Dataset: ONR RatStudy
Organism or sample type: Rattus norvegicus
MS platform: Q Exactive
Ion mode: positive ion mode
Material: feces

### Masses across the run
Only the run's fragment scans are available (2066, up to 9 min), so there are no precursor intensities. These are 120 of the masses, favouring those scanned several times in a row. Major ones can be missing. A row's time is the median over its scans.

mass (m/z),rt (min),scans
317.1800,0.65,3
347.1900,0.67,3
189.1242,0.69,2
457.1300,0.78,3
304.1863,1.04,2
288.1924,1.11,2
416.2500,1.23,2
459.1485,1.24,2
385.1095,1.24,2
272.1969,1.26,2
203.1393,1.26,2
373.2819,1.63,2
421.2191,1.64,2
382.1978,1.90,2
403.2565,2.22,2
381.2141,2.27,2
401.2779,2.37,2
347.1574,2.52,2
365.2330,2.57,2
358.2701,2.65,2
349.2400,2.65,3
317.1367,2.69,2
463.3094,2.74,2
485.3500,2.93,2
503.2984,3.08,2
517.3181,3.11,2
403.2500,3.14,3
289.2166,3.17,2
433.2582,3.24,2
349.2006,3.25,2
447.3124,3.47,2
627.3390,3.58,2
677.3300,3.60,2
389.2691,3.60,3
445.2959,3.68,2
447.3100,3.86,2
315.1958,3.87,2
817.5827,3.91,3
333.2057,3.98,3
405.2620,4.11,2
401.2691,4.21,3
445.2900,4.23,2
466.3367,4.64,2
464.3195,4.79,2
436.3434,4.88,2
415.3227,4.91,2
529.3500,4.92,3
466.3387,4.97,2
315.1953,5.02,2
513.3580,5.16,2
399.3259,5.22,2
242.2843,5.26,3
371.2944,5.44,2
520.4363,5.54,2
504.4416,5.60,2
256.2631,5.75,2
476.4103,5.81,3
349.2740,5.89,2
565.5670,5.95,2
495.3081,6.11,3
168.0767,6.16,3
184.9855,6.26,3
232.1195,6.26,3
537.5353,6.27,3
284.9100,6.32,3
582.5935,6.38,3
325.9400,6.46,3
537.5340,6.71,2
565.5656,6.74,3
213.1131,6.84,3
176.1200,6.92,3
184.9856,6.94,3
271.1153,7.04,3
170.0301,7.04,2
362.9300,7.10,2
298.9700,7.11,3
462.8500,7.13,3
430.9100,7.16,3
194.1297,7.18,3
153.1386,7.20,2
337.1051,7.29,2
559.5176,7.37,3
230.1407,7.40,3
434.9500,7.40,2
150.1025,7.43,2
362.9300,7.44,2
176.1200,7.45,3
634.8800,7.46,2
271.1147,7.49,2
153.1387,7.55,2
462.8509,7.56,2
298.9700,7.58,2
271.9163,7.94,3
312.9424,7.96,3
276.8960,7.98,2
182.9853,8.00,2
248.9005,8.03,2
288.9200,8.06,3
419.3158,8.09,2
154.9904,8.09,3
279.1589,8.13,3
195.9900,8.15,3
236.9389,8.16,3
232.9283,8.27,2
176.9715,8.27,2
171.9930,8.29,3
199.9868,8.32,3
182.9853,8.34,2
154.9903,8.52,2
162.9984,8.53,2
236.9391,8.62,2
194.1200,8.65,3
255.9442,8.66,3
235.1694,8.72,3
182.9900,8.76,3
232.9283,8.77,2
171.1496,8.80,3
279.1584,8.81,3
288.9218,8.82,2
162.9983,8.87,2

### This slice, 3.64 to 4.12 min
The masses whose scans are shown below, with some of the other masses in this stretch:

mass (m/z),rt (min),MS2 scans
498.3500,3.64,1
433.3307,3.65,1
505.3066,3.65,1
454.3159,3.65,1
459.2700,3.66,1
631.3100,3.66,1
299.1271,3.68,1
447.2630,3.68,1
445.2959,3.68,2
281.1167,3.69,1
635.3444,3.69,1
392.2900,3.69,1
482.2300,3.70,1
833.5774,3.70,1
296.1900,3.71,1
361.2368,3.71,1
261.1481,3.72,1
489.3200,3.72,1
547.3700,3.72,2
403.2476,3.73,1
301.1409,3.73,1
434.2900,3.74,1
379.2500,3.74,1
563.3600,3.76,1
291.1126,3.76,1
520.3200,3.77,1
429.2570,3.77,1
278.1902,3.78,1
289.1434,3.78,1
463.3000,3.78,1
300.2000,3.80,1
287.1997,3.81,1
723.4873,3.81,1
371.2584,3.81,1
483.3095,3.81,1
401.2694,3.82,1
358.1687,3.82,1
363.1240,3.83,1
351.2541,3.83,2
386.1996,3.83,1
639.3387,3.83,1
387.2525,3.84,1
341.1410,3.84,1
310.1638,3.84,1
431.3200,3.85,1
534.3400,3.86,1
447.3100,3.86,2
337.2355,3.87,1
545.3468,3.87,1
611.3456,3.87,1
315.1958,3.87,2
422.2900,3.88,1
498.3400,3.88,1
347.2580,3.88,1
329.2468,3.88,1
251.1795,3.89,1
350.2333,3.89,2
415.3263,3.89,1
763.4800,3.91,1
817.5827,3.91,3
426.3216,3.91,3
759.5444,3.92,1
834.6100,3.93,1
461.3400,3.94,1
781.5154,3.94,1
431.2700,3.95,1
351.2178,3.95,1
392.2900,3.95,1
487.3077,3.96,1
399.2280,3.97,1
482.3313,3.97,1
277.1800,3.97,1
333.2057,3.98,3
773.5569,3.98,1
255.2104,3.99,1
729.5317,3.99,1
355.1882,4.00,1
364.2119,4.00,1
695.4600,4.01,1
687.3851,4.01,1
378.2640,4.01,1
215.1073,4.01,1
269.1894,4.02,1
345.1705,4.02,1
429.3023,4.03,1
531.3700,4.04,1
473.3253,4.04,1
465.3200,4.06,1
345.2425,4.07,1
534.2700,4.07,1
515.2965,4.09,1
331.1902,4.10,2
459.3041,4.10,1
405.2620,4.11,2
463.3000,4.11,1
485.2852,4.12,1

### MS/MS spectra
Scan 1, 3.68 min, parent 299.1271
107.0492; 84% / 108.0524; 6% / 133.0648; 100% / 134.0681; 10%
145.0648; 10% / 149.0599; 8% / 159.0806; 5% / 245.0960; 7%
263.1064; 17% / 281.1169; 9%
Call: Neutral formula C18H18O4 ([M+H]+); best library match Enterolactone, SMILES O=C1OCC(Cc2cccc(O)c2)C1Cc1cccc(O)c1.
Peak assignments:
  107.0492: C7H7O+
  133.0648: C9H9O+
  145.0648: C10H9O+
  149.0599: C9H9O2+
  159.0806: C11H11O+
  245.0960: C18H13O+ loss of 3 H2O
  263.1064: C18H15O2+ loss of 2 H2O
  281.1169: C18H17O3+ loss of H2O

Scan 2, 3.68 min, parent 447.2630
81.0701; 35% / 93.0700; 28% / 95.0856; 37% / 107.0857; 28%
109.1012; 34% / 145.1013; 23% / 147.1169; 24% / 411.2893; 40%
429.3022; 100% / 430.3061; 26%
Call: Small ions: 147.1169 C11H15+, 145.1013 C11H13+, 109.1012 C8H13+, 107.0857 C8H11+, 95.0856 C7H11+, 93.0700 C7H9+, 81.0701 C6H9+.

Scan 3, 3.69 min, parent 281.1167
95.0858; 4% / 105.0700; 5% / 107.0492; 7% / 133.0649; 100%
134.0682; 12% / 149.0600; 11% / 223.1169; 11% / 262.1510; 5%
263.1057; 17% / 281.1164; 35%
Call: Appears at about the same time as scan 1, and the two masses fit one molecule, C18H18O4, as [M+H]+ there and [M+H-H2O]+ here. So this ion is probably C18H17O3+.
Peak assignments:
  95.0858: C7H11+
  105.0700: C8H9+
  107.0492: C7H7O+
  133.0649: C9H9O+
  149.0600: C9H9O2+
  263.1057: C18H15O2+ loss of H2O
  281.1164: C18H17O3+ (precursor)

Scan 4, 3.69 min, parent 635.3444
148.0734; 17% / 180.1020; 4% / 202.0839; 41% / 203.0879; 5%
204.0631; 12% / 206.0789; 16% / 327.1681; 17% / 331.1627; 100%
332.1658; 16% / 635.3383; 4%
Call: Best ion formula, uncertain: C33H48N4NaO7+. This ion alone may not settle the call. (p = 0.64).
Peak assignments:
  148.0734: C7H11NNaO+
  180.1020: C10H14NO2+
  202.0839: C10H13NNaO2+
  204.0631: C9H11NNaO3+
  206.0789: C9H13NNaO3+
  635.3383: C33H48N4NaO7+ (precursor)

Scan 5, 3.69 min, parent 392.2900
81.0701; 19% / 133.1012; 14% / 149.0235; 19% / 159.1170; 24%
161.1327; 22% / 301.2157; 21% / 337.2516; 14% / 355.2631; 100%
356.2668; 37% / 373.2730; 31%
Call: Small ions: 161.1327 C12H17+, 159.1170 C12H15+, 133.1012 C10H13+, 81.0701 C6H9+.

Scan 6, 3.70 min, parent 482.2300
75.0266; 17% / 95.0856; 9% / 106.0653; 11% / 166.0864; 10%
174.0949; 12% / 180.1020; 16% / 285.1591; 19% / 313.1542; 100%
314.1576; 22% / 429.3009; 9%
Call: Small ions: 106.0653 C7H8N+, 95.0856 C7H11+.

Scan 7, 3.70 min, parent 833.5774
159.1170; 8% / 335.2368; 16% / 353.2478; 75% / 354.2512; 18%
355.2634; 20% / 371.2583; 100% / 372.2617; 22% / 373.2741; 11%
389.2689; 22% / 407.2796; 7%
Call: Small ions: 159.1170 C12H15+.

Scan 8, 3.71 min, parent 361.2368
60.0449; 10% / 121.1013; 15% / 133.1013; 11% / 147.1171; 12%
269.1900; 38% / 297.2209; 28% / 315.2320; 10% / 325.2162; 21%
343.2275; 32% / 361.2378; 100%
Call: Likely formula C22H32O4 ([M+H]+, ion C22H33O4+). (p = 0.84). Likely class: Steroids and steroid derivatives.
Peak assignments:
  121.1013: C9H13+
  133.1013: C10H13+
  147.1171: C11H15+
  269.1900: C19H25O+ loss of C3H8O3
  297.2209: C21H29O+ loss of CH2O2 + H2O
  315.2320: C21H31O2+ loss of CH2O2
  325.2162: C22H29O2+ loss of 2 H2O
  343.2275: C22H31O3+ loss of H2O
  361.2378: C22H33O4+ (precursor)
Candidates for C22H32O4 [M+H]+, with the chance of each:
  CC(C(=O)O)C1CCC2C3CCC4CC5CCC4(C)C3(O5)C(=O)CC12C: 9%
  CC(C(=O)O)C1CCC2C3CCC4CC(=O)CCC4(C)C3C(=O)CC12C: 4%
  CC(C(=O)O)C1CCC2C3CC(=O)C4CC(=O)CCC4(C)C3CCC12C (in silico): 3%
  not listed: 84%

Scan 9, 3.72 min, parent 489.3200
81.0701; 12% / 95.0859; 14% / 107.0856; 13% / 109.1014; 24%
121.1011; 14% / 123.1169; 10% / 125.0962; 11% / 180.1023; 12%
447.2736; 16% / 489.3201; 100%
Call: Likely formula C27H46O6 ([M+Na]+, ion C27H46NaO6+). (p = 0.77).
Peak assignments:
  81.0701: C6H9+
  95.0859: C7H11+
  107.0856: C8H11+
  109.1014: C8H13+
  121.1011: C9H13+
  123.1169: C9H15+
  125.0962: C8H13O+
  447.2736: C24H40NaO6+ loss of C3H6
  489.3201: C27H46NaO6+ (precursor)

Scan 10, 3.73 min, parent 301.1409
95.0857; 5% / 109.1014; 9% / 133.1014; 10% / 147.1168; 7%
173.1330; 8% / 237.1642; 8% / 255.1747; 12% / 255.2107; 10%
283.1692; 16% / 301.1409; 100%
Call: Best ion formula, uncertain: C16H22NaO4+. (p = 0.55).
Peak assignments:
  95.0857: C7H11+
  109.1014: C8H13+
  133.1014: C10H13+
  147.1168: C11H15+
  173.1330: C13H17+
  301.1409: C16H22NaO4+ (precursor)

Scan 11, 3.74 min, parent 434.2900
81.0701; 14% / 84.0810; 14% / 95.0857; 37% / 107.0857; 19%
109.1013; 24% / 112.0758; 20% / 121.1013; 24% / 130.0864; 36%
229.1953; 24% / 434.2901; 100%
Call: Ion formula C25H40NO5+; adduct and structure open. (p = 0.99).
Peak assignments:
  81.0701: C6H9+
  84.0810: C5H10N+
  95.0857: C7H11+
  107.0857: C8H11+
  109.1013: C8H13+
  112.0758: C6H10NO+
  121.1013: C9H13+
  130.0864: C6H12NO2+
  229.1953: C17H25+
  434.2901: C25H40NO5+ (precursor)

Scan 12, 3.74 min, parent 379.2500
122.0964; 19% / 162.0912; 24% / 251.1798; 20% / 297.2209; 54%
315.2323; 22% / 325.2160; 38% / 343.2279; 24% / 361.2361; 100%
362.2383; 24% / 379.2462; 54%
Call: Likely formula C22H34O5 ([M+H]+, ion C22H35O5+). (p = 0.96). Likely class: Steroids and steroid derivatives.
Peak assignments:
  251.1798: C19H23+
  297.2209: C21H29O+
  315.2323: C21H31O2+ loss of CH2O2 + H2O
  325.2160: C22H29O2+ loss of 3 H2O
  343.2279: C22H31O3+ loss of 2 H2O
  361.2361: C22H33O4+ loss of H2O
  379.2462: C22H35O5+ (precursor)

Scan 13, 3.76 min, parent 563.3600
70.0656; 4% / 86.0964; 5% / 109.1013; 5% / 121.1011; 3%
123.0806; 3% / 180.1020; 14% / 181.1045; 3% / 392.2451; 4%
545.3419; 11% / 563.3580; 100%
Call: Small ions: 121.1011 C9H13+, 109.1013 C8H13+, 86.0964 C5H12N+, 70.0656 C4H8N+. Commonly read as 86.0964 (leucine or isoleucine immonium), 70.0656 (proline immonium), though other structures fit.

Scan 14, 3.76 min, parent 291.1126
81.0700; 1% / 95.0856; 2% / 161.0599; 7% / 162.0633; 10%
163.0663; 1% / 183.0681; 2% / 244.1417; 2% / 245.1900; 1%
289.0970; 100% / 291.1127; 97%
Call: Formula candidates: C18H15N2O2+, score 0.84. If right, neutral C18H14N2O2, [M+H]+.

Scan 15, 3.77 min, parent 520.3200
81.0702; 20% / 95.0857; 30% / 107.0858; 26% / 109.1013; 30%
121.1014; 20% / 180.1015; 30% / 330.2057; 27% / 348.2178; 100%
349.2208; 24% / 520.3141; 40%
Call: Small ions: 121.1014 C9H13+, 109.1013 C8H13+, 107.0858 C8H11+, 95.0857 C7H11+, 81.0702 C6H9+. Formula candidates: C28H46N3O4S+, score 0.12.

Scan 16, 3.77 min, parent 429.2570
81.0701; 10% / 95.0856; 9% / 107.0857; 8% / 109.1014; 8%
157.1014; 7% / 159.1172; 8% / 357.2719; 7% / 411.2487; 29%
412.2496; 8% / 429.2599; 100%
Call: Small ions: 159.1172 C12H15+, 157.1014 C12H13+, 109.1014 C8H13+, 107.0857 C8H11+, 95.0856 C7H11+, 81.0701 C6H9+. Formula candidates: C25H37N2O2S+, score 0.35; C21H37N2O7+, score 0.19.

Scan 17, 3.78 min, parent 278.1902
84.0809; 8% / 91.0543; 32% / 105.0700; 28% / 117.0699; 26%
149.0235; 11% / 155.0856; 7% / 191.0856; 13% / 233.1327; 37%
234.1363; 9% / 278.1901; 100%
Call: Ion formula C20H24N+; adduct and structure open. (p = 1.00). Likely class: Dibenzocycloheptenes.
Peak assignments:
  84.0809: C5H10N+
  91.0543: C7H7+
  105.0700: C8H9+
  117.0699: C9H9+
  155.0856: C12H11+
  191.0856: C15H11+ loss of C5H13N
  233.1327: C18H17+ loss of C2H7N
  278.1901: C20H24N+ (precursor)

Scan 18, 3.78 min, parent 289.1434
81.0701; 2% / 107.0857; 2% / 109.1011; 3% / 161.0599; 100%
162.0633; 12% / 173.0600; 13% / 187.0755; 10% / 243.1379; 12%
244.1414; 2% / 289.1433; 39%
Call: Tentatively CC1(C(=O)O)CCCC2(C)c3ccc(O)cc3C(=O)CC12 (C17H20O4, [M+H]+). (p = 0.65). Likely class: Prenol lipids.
Peak assignments:
  161.0599: C10H9O2+
  173.0600: C11H9O2+
  187.0755: C12H11O2+
  243.1379: C16H19O2+ loss of CH2O2
  289.1433: C17H21O4+ (precursor)
Candidates for C17H20O4 [M+H]+, with the chance of each:
  CC1(C(=O)O)CCCC2(C)c3ccc(O)cc3C(=O)CC12: 65%
  CC1(C(=O)O)CCCC2(C)c3cc(O)ccc3C(=O)CC12 (in silico): 3%
  not listed: 32%

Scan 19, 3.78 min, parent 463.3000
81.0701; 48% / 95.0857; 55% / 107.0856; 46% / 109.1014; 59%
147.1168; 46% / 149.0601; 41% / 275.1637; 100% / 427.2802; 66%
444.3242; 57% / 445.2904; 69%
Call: Mass differences fit H2O to 445.2904, 2 H2O to 427.2802. Small ions: 147.1168 C11H15+, 109.1014 C8H13+, 107.0856 C8H11+, 95.0857 C7H11+, 81.0701 C6H9+. Formula candidates: C26H43N2O3S+, score 0.28.

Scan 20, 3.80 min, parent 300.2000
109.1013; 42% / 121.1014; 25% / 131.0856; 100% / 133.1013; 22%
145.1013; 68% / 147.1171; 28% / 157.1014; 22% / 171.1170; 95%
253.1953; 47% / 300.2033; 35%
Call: Small ions: 121.1014 C9H13+, 109.1013 C8H13+.

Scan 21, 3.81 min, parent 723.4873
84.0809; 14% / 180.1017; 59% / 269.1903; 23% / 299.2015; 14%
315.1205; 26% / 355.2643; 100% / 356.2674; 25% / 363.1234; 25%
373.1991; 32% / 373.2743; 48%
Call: Small ions: 84.0809 C5H10N+.

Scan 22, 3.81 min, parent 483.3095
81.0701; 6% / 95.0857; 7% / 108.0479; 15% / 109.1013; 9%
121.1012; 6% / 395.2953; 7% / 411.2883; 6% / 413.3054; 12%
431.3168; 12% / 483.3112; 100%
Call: Best ion formula, uncertain: C28H44NaO5+. (p = 0.59).
Peak assignments:
  81.0701: C6H9+
  95.0857: C7H11+
  109.1013: C8H13+
  121.1012: C9H13+
  395.2953: C27H39O2+
  431.3168: C27H43O4+ loss of CHNaO
  483.3112: C28H44NaO5+ (precursor)

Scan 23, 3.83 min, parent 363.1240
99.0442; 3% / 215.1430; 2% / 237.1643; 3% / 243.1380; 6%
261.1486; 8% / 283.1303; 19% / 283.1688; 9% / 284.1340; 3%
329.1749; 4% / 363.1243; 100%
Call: Likely formula C17H24O5S ([M+Na]+, ion C17H24NaO5S+). This ion alone may not settle the call. (p = 0.89).
Peak assignments:
  99.0442: C5H7O2+
  215.1430: C15H19O+
  261.1486: C16H21O3+
  283.1303: C16H20NaO3+ loss of CH4O2S
  283.1688: C17H24NaO2+ loss of SO3
  363.1243: C17H24NaO5S+ (precursor)

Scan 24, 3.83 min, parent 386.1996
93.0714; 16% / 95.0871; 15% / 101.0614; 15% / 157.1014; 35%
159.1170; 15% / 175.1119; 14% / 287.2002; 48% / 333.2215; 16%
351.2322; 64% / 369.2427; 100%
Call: Small ions: 159.1170 C12H15+, 157.1014 C12H13+.

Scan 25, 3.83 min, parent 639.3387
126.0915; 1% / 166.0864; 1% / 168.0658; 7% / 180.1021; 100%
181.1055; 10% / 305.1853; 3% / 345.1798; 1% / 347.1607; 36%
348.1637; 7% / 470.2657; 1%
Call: Likely formula C34H46N4O8 ([M+H]+, ion C34H47N4O8+). (p = 0.77).
Peak assignments:
  168.0658: C8H10NO3+
  180.1021: C10H14NO2+
  347.1607: C18H23N2O5+

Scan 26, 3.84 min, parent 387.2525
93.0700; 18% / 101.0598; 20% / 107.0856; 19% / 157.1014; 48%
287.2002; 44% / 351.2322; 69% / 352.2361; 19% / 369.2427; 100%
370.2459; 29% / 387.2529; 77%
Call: Ion formula C24H35O4+; adduct and structure open. (p = 1.00). Likely class: Steroids and steroid derivatives.
Peak assignments:
  93.0700: C7H9+
  101.0598: C5H9O2+
  107.0856: C8H11+
  157.1014: C12H13+
  287.2002: C19H27O2+
  351.2322: C24H31O2+ loss of 2 H2O
  369.2427: C24H33O3+ loss of H2O
  387.2529: C24H35O4+ (precursor)

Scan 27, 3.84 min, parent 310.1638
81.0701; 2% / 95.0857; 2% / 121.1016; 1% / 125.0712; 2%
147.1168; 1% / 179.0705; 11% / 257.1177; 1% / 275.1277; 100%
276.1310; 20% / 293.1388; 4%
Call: Best ion formula, uncertain: C16H24NO5+. (p = 0.60).
Peak assignments:
  179.0705: C10H11O3+
  275.1277: C16H19O4+ loss of H2O + NH3
  293.1388: C16H21O5+ loss of NH3

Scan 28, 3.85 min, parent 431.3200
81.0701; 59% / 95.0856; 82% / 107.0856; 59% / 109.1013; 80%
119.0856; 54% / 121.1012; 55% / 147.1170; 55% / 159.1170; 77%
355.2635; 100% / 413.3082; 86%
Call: Mass differences fit H2O to 413.3082. Small ions: 159.1170 C12H15+, 147.1170 C11H15+, 121.1012 C9H13+, 119.0856 C9H11+, 109.1013 C8H13+, 107.0856 C8H11+, 95.0856 C7H11+, 81.0701 C6H9+.

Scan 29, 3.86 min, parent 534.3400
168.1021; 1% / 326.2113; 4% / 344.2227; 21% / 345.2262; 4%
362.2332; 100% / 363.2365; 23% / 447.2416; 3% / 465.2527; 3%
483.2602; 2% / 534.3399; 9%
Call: Formula candidates: C30H48NO7+, score 0.19.

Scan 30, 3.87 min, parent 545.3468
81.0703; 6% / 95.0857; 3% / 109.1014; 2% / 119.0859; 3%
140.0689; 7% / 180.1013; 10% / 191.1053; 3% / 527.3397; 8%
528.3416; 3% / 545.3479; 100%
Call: Small ions: 119.0859 C9H11+, 109.1014 C8H13+, 95.0857 C7H11+, 81.0703 C6H9+.

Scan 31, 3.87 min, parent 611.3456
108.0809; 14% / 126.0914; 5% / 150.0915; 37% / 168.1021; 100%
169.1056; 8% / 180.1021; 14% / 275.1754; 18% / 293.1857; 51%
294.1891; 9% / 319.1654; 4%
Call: Best ion formula, uncertain: C33H47N4O7+. (p = 0.85). Likely class: Tetrapyrroles and derivatives.
Peak assignments:
  108.0809: C7H10N+
  126.0914: C7H12NO+
  150.0915: C9H12NO+
  168.1021: C9H14NO2+
  180.1021: C10H14NO2+
  275.1754: C16H23N2O2+
  293.1857: C16H25N2O3+

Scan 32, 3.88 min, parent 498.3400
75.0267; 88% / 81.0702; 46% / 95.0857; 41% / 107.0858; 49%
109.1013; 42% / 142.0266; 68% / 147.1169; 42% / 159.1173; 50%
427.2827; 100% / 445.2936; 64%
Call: Best ion formula, uncertain: C27H48NO7+. This ion alone may not settle the call. (p = 0.80).
Peak assignments:
  81.0702: C6H9+
  95.0857: C7H11+
  107.0858: C8H11+
  109.1013: C8H13+
  142.0266: C6H6O4+•
  147.1169: C11H15+
  159.1173: C12H15+
  427.2827: C27H39O4+
  445.2936: C27H41O5+ loss of 2 H2O + NH3

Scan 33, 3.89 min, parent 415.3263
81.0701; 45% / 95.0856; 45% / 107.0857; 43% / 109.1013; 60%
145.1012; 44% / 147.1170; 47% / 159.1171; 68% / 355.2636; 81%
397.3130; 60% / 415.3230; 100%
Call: Small ions: 159.1171 C12H15+, 147.1170 C11H15+, 145.1012 C11H13+, 109.1013 C8H13+, 107.0857 C8H11+, 95.0856 C7H11+, 81.0701 C6H9+.

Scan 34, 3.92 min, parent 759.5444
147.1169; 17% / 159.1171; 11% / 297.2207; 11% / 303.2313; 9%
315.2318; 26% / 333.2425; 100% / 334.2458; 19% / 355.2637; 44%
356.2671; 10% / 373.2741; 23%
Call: Small ions: 159.1171 C12H15+, 147.1169 C11H15+.

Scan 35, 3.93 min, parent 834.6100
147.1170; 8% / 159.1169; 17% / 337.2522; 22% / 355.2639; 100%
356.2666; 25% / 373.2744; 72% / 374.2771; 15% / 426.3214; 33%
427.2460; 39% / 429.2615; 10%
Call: [2M+NH4]+ of C24H40O5; probably cholic acid, CC(CCC(=O)O)C1CCC2C3C(O)CC4CC(O)CCC4(C)C3CC(O)C12C or a near isomer. (p = 0.77). Likely class: Steroids and steroid derivatives. This ion alone may not settle the call.
Peak assignments:
  147.1170: C11H15+
  159.1169: C12H15+
  337.2522: C24H33O+
  355.2639: C24H35O2+
  373.2744: C24H37O3+
  426.3214: C24H44NO5+
  427.2460: C26H35O5+
  429.2615: C26H37O5+

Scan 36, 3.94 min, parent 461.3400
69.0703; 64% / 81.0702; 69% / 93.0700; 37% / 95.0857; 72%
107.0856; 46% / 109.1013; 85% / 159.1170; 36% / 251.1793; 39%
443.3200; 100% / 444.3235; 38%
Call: Small ions: 159.1170 C12H15+, 109.1013 C8H13+, 107.0856 C8H11+, 95.0857 C7H11+, 93.0700 C7H9+, 81.0702 C6H9+, 69.0703 C5H9+.

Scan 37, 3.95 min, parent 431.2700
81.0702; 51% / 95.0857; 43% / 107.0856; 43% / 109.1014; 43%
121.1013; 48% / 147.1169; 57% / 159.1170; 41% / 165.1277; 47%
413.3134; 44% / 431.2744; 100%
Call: Small ions: 159.1170 C12H15+, 147.1169 C11H15+, 121.1013 C9H13+, 109.1014 C8H13+, 107.0856 C8H11+, 95.0857 C7H11+, 81.0702 C6H9+. Formula candidates: C28H35N2O2+, score 0.18.

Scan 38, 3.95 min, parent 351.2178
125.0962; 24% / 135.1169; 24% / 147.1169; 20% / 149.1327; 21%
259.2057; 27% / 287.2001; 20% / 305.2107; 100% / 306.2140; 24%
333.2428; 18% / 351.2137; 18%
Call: Likely formula C20H30O5 ([M+H]+, ion C20H31O5+). A better scan would help confirm this. (p = 0.72).
Peak assignments:
  125.0962: C8H13O+
  135.1169: C10H15+
  147.1169: C11H15+
  149.1327: C11H17+
  259.2057: C18H27O+ loss of C2H4O4
  287.2001: C19H27O2+ loss of CH2O2 + H2O
  305.2107: C19H29O3+ loss of CH2O2
  351.2137: C20H31O5+ (precursor)
Candidates for C20H30O5 [M+H]+, with the chance of each:
  CC1C(=O)C23CC(O)C4C(C)(C(=O)O)CCCC4(C)C2(O)CCC1C3: 15%
  CC(C)C1(OO)C=C2C(=O)CC3C(C)(C(=O)O)CCCC3(C)C2CC1: 4%
  not listed: 81%

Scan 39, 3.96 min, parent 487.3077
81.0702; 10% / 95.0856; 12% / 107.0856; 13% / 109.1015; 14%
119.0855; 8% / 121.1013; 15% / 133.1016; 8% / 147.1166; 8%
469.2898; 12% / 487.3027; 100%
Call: Best ion formula, uncertain: C29H43O6+. (p = 0.74).
Peak assignments:
  81.0702: C6H9+
  95.0856: C7H11+
  107.0856: C8H11+
  109.1015: C8H13+
  119.0855: C9H11+
  121.1013: C9H13+
  133.1016: C10H13+
  147.1166: C11H15+
  487.3027: C29H43O6+ (precursor)

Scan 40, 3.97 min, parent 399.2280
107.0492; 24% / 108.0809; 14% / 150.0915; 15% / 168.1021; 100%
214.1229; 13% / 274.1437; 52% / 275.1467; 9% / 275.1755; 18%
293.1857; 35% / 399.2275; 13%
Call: Likely formula C23H30N2O4 ([M+H]+, ion C23H31N2O4+). (p = 0.84).
Peak assignments:
  107.0492: C7H7O+
  108.0809: C7H10N+
  150.0915: C9H12NO+
  168.1021: C9H14NO2+
  214.1229: C14H16NO+
  274.1437: C16H20NO3+
  275.1755: C16H23N2O2+
  293.1857: C16H25N2O3+
  399.2275: C23H31N2O4+ (precursor)

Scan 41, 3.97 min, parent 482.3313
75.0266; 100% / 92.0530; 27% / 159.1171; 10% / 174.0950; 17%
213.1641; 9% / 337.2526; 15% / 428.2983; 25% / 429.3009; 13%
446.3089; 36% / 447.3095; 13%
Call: Tentatively CSCCNC(=O)CCC(C)C1CCC2C3C(O)C(O)C4CC(O)CCC4(C)C3CCC12C (C27H47NO4S, [M+H]+). (p = 0.55). Likely class: Steroids and steroid derivatives.
Peak assignments:
  75.0266: C3H7S+
  92.0530: C3H10NS+
  159.1171: C12H15+
  174.0950: C8H16NOS+
  213.1641: C16H21+
  337.2526: C24H33O+
  428.2983: C27H42NOS+ loss of 3 H2O
  429.3009: C24H45O4S+ loss of C3H3N
  446.3089: C27H44NO2S+ loss of 2 H2O
Candidates for C27H47NO4S [M+H]+, with the chance of each:
  CSCCNC(=O)CCC(C)C1CCC2C3C(O)C(O)C4CC(O)CCC4(C)C3CCC12C: 55%
  CSCCNC(=O)CCC(C)C1CCC2C3C(O)CC4CC(O)CCC4(C)C3CC(O)C12C: 17%
  not listed: 28%

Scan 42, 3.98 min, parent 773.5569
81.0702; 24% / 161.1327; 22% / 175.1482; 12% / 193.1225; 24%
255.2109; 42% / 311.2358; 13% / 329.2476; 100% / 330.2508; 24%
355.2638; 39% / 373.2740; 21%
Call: Small ions: 161.1327 C12H17+, 81.0702 C6H9+.

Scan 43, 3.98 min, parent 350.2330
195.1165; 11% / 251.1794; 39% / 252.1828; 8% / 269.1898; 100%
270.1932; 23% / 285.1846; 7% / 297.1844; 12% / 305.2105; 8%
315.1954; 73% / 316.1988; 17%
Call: [M+NH4]+ of C20H28O4; a weak lead is CC(C)(O)c1ccc2c(c1)C(O)CC1C(C)(C(=O)O)CCCC21C or something close to it. (p = 0.65).
Peak assignments:
  251.1794: C19H23+
  269.1898: C19H25O+
  285.1846: C19H25O2+
  297.1844: C20H25O2+ loss of 2 H2O + NH3
  305.2105: C19H29O3+ loss of CH3NO
  315.1954: C20H27O3+ loss of H2O + NH3
Candidates for C20H28O4 [M+NH4]+, with the chance of each:
  CC(C)(O)c1ccc2c(c1)C(O)CC1C(C)(C(=O)O)CCCC21C: 28%
  CC(CO)c1ccc2c(c1)C(O)CC1C(C)(C(=O)O)CCCC21C: 12%
  1beta,7beta-Dihydroxydehydroabietic acid, CC(C)c1ccc2c(c1)C(O)CC1C(C)(C(=O)O)CCC(O)C21C: 5%
  CC(C)(O)c1ccc2c(c1)CCC1C(C)(C(=O)O)CCC(O)C21C: 3%
  CC(O)(CO)c1ccc2c(c1)CCC1C(C)(C(=O)O)CCCC21C: 3%
  not listed: 49%

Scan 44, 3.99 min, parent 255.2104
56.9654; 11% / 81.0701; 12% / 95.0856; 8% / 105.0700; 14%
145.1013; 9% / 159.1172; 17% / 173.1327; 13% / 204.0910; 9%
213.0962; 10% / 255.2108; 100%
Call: Best ion formula, uncertain: C19H27+. (p = 0.88).
Peak assignments:
  81.0701: C6H9+
  95.0856: C7H11+
  105.0700: C8H9+
  145.1013: C11H13+
  159.1172: C12H15+ loss of C7H12
  173.1327: C13H17+ loss of C6H10
  255.2108: C19H27+ (precursor)

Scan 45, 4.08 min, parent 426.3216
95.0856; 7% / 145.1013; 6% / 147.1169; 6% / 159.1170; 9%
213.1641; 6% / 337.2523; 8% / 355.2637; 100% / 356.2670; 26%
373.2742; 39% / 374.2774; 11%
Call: Appears at about the same time as scan 35, and the two masses fit one molecule, C24H40O5, as [2M+NH4]+ there and [M+NH4]+ here. cholic acid, C24H40O5, [M+NH4]+, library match (level 2). SMILES CC(CCC(=O)O)C1CCC2C3C(O)CC4CC(O)CCC4(C)C3CC(O)C12C. Class: Steroids and steroid derivatives.
Peak assignments:
  95.0856: C7H11+
  145.1013: C11H13+
  147.1169: C11H15+
  159.1170: C12H15+
  213.1641: C16H21+
  337.2523: C24H33O+
  355.2637: C24H35O2+
  373.2742: C24H37O3+ loss of 2 H2O + NH3

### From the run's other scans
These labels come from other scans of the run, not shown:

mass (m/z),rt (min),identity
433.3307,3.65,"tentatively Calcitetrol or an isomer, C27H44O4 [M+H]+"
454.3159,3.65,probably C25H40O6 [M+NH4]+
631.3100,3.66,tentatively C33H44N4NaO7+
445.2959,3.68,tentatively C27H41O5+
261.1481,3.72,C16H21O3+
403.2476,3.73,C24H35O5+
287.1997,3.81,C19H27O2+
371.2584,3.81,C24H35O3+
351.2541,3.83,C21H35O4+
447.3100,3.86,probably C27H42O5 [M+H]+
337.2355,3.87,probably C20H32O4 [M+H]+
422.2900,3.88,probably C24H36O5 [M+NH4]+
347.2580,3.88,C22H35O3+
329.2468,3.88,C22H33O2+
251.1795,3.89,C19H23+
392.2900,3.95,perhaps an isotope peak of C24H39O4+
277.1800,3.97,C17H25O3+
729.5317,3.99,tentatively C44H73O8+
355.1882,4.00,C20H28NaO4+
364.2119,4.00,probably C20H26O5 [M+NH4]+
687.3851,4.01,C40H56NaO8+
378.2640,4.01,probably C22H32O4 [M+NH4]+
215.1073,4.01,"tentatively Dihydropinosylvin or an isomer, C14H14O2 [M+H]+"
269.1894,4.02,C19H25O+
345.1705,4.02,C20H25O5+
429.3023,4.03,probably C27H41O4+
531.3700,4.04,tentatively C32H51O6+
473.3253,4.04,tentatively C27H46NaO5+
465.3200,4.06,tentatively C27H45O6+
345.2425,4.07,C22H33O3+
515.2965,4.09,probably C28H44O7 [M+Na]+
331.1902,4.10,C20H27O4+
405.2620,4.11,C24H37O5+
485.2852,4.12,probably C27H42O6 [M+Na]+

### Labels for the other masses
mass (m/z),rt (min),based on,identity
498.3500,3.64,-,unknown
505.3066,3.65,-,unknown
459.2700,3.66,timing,probably [M+Na]+ of the molecule that gives 454.3159 (C25H40O6)
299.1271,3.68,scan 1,"putatively Enterolactone, C18H18O4 [M+H]+"
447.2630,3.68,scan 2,unknown
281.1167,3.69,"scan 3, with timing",probably [M+H-H2O]+ of the molecule that gives 299.1271 (putatively Enterolactone)
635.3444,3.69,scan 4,tentatively C33H48N4NaO7+
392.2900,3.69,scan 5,unknown
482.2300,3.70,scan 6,unknown
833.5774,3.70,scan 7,unknown
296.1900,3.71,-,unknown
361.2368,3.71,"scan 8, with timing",probably [M+H-H2O]+ of the molecule that gives 379.2500 (C22H34O5)
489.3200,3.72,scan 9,probably C27H46O6 [M+Na]+
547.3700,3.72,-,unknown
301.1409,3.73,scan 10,tentatively C16H22NaO4+
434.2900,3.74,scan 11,C25H40NO5+
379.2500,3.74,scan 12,probably C22H34O5 [M+H]+
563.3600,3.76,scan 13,unknown
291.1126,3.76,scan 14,unknown
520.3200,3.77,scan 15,unknown
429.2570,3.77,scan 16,unknown
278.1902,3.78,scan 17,C20H24N+
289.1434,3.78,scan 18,"tentatively CC1(C(=O)O)CCCC2(C)c3ccc(O)cc3C(=O)CC12, C17H20O4 [M+H]+"
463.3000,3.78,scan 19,unknown
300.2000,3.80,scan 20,unknown
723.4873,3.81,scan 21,unknown
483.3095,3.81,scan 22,tentatively C28H44NaO5+
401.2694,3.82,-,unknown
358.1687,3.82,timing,probably [M+NH4]+ of the molecule that gives 363.1240 (C17H24O5S)
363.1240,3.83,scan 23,probably C17H24O5S [M+Na]+
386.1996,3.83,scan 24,unknown
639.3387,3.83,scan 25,probably C34H46N4O8 [M+H]+
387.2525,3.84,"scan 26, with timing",probably [M+H-H2O]+ of the molecule that gives 422.2900 (C24H36O5)
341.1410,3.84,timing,probably [M+H]+ of the molecule that gives 363.1240 (C17H24O5S)
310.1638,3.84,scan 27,tentatively C16H24NO5+
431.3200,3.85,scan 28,unknown
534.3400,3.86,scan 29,unknown
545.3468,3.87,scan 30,unknown
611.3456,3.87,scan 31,tentatively C33H47N4O7+
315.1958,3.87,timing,probably [M+H-H2O]+ of the molecule that gives 350.2333 (C20H28O4)
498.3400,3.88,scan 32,tentatively C27H48NO7+
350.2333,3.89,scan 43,"tentatively CC(C)(O)c1ccc2c(c1)C(O)CC1C(C)(C(=O)O)CCCC21C or an isomer, C20H28O4 [M+NH4]+"
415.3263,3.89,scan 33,unknown
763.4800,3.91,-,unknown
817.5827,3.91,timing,probably [2M+H]+ of the molecule that gives 426.3216 (putatively cholic acid)
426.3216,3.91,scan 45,"putatively cholic acid, C24H40O5 [M+NH4]+"
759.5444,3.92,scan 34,unknown
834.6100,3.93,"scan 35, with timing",probably [2M+NH4]+ of the molecule that gives 426.3216 (putatively cholic acid)
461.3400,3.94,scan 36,unknown
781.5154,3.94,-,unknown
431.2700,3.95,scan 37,unknown
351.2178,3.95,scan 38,probably C20H30O5 [M+H]+
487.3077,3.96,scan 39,tentatively C29H43O6+
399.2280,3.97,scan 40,probably C23H30N2O4 [M+H]+
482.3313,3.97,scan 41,"tentatively CSCCNC(=O)CCC(C)C1CCC2C3C(O)C(O)C4CC(O)CCC4(C)C3CCC12C, C27H47NO4S [M+H]+"
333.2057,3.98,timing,probably [M+H-H2O]+ of the molecule that gives 351.2178 (C20H30O5)
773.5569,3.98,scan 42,unknown
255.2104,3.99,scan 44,tentatively C19H27+
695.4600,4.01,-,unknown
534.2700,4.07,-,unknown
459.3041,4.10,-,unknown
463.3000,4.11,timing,probably [M+H]+ of the molecule that gives 485.2852 (C27H42O6)

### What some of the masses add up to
- At 3.65 min, 2 masses probably come from one molecule, C25H40O6: 454.3159 [M+NH4]+ and 459.2700 [M+Na]+.
- At 3.68 min, 2 masses probably come from one molecule, putatively Enterolactone (C18H18O4): 299.1271 [M+H]+ and 281.1167 [M+H-H2O]+.
- At 3.74 min, 2 masses probably come from one molecule, C22H34O5: 379.2500 [M+H]+ and 361.2368 [M+H-H2O]+.
- At 3.83 min, 3 masses probably come from one molecule, C17H24O5S: 363.1240 [M+Na]+, 341.1410 [M+H]+ and 358.1687 [M+NH4]+.
- At 3.88 min, 2 masses probably come from one molecule, C24H36O5: 422.2900 [M+NH4]+ and 387.2525 [M+H-H2O]+.
- At 3.89 min, 2 masses probably come from one molecule, tentatively CC(C)(O)c1ccc2c(c1)C(O)CC1C(C)(C(=O)O)CCCC21C or an isomer (C20H28O4): 350.2333 [M+NH4]+ and 315.1958 [M+H-H2O]+.
- At 3.91 min, 3 masses probably come from one molecule, putatively cholic acid (C24H40O5): 426.3216 [M+NH4]+, 817.5827 [2M+H]+ and 834.6100 [2M+NH4]+.
- At 3.95 min, 2 masses probably come from one molecule, C20H30O5: 351.2178 [M+H]+ and 333.2057 [M+H-H2O]+.
- At 4.12 min, 2 masses probably come from one molecule, C27H42O6: 485.2852 [M+Na]+ and 463.3000 [M+H]+.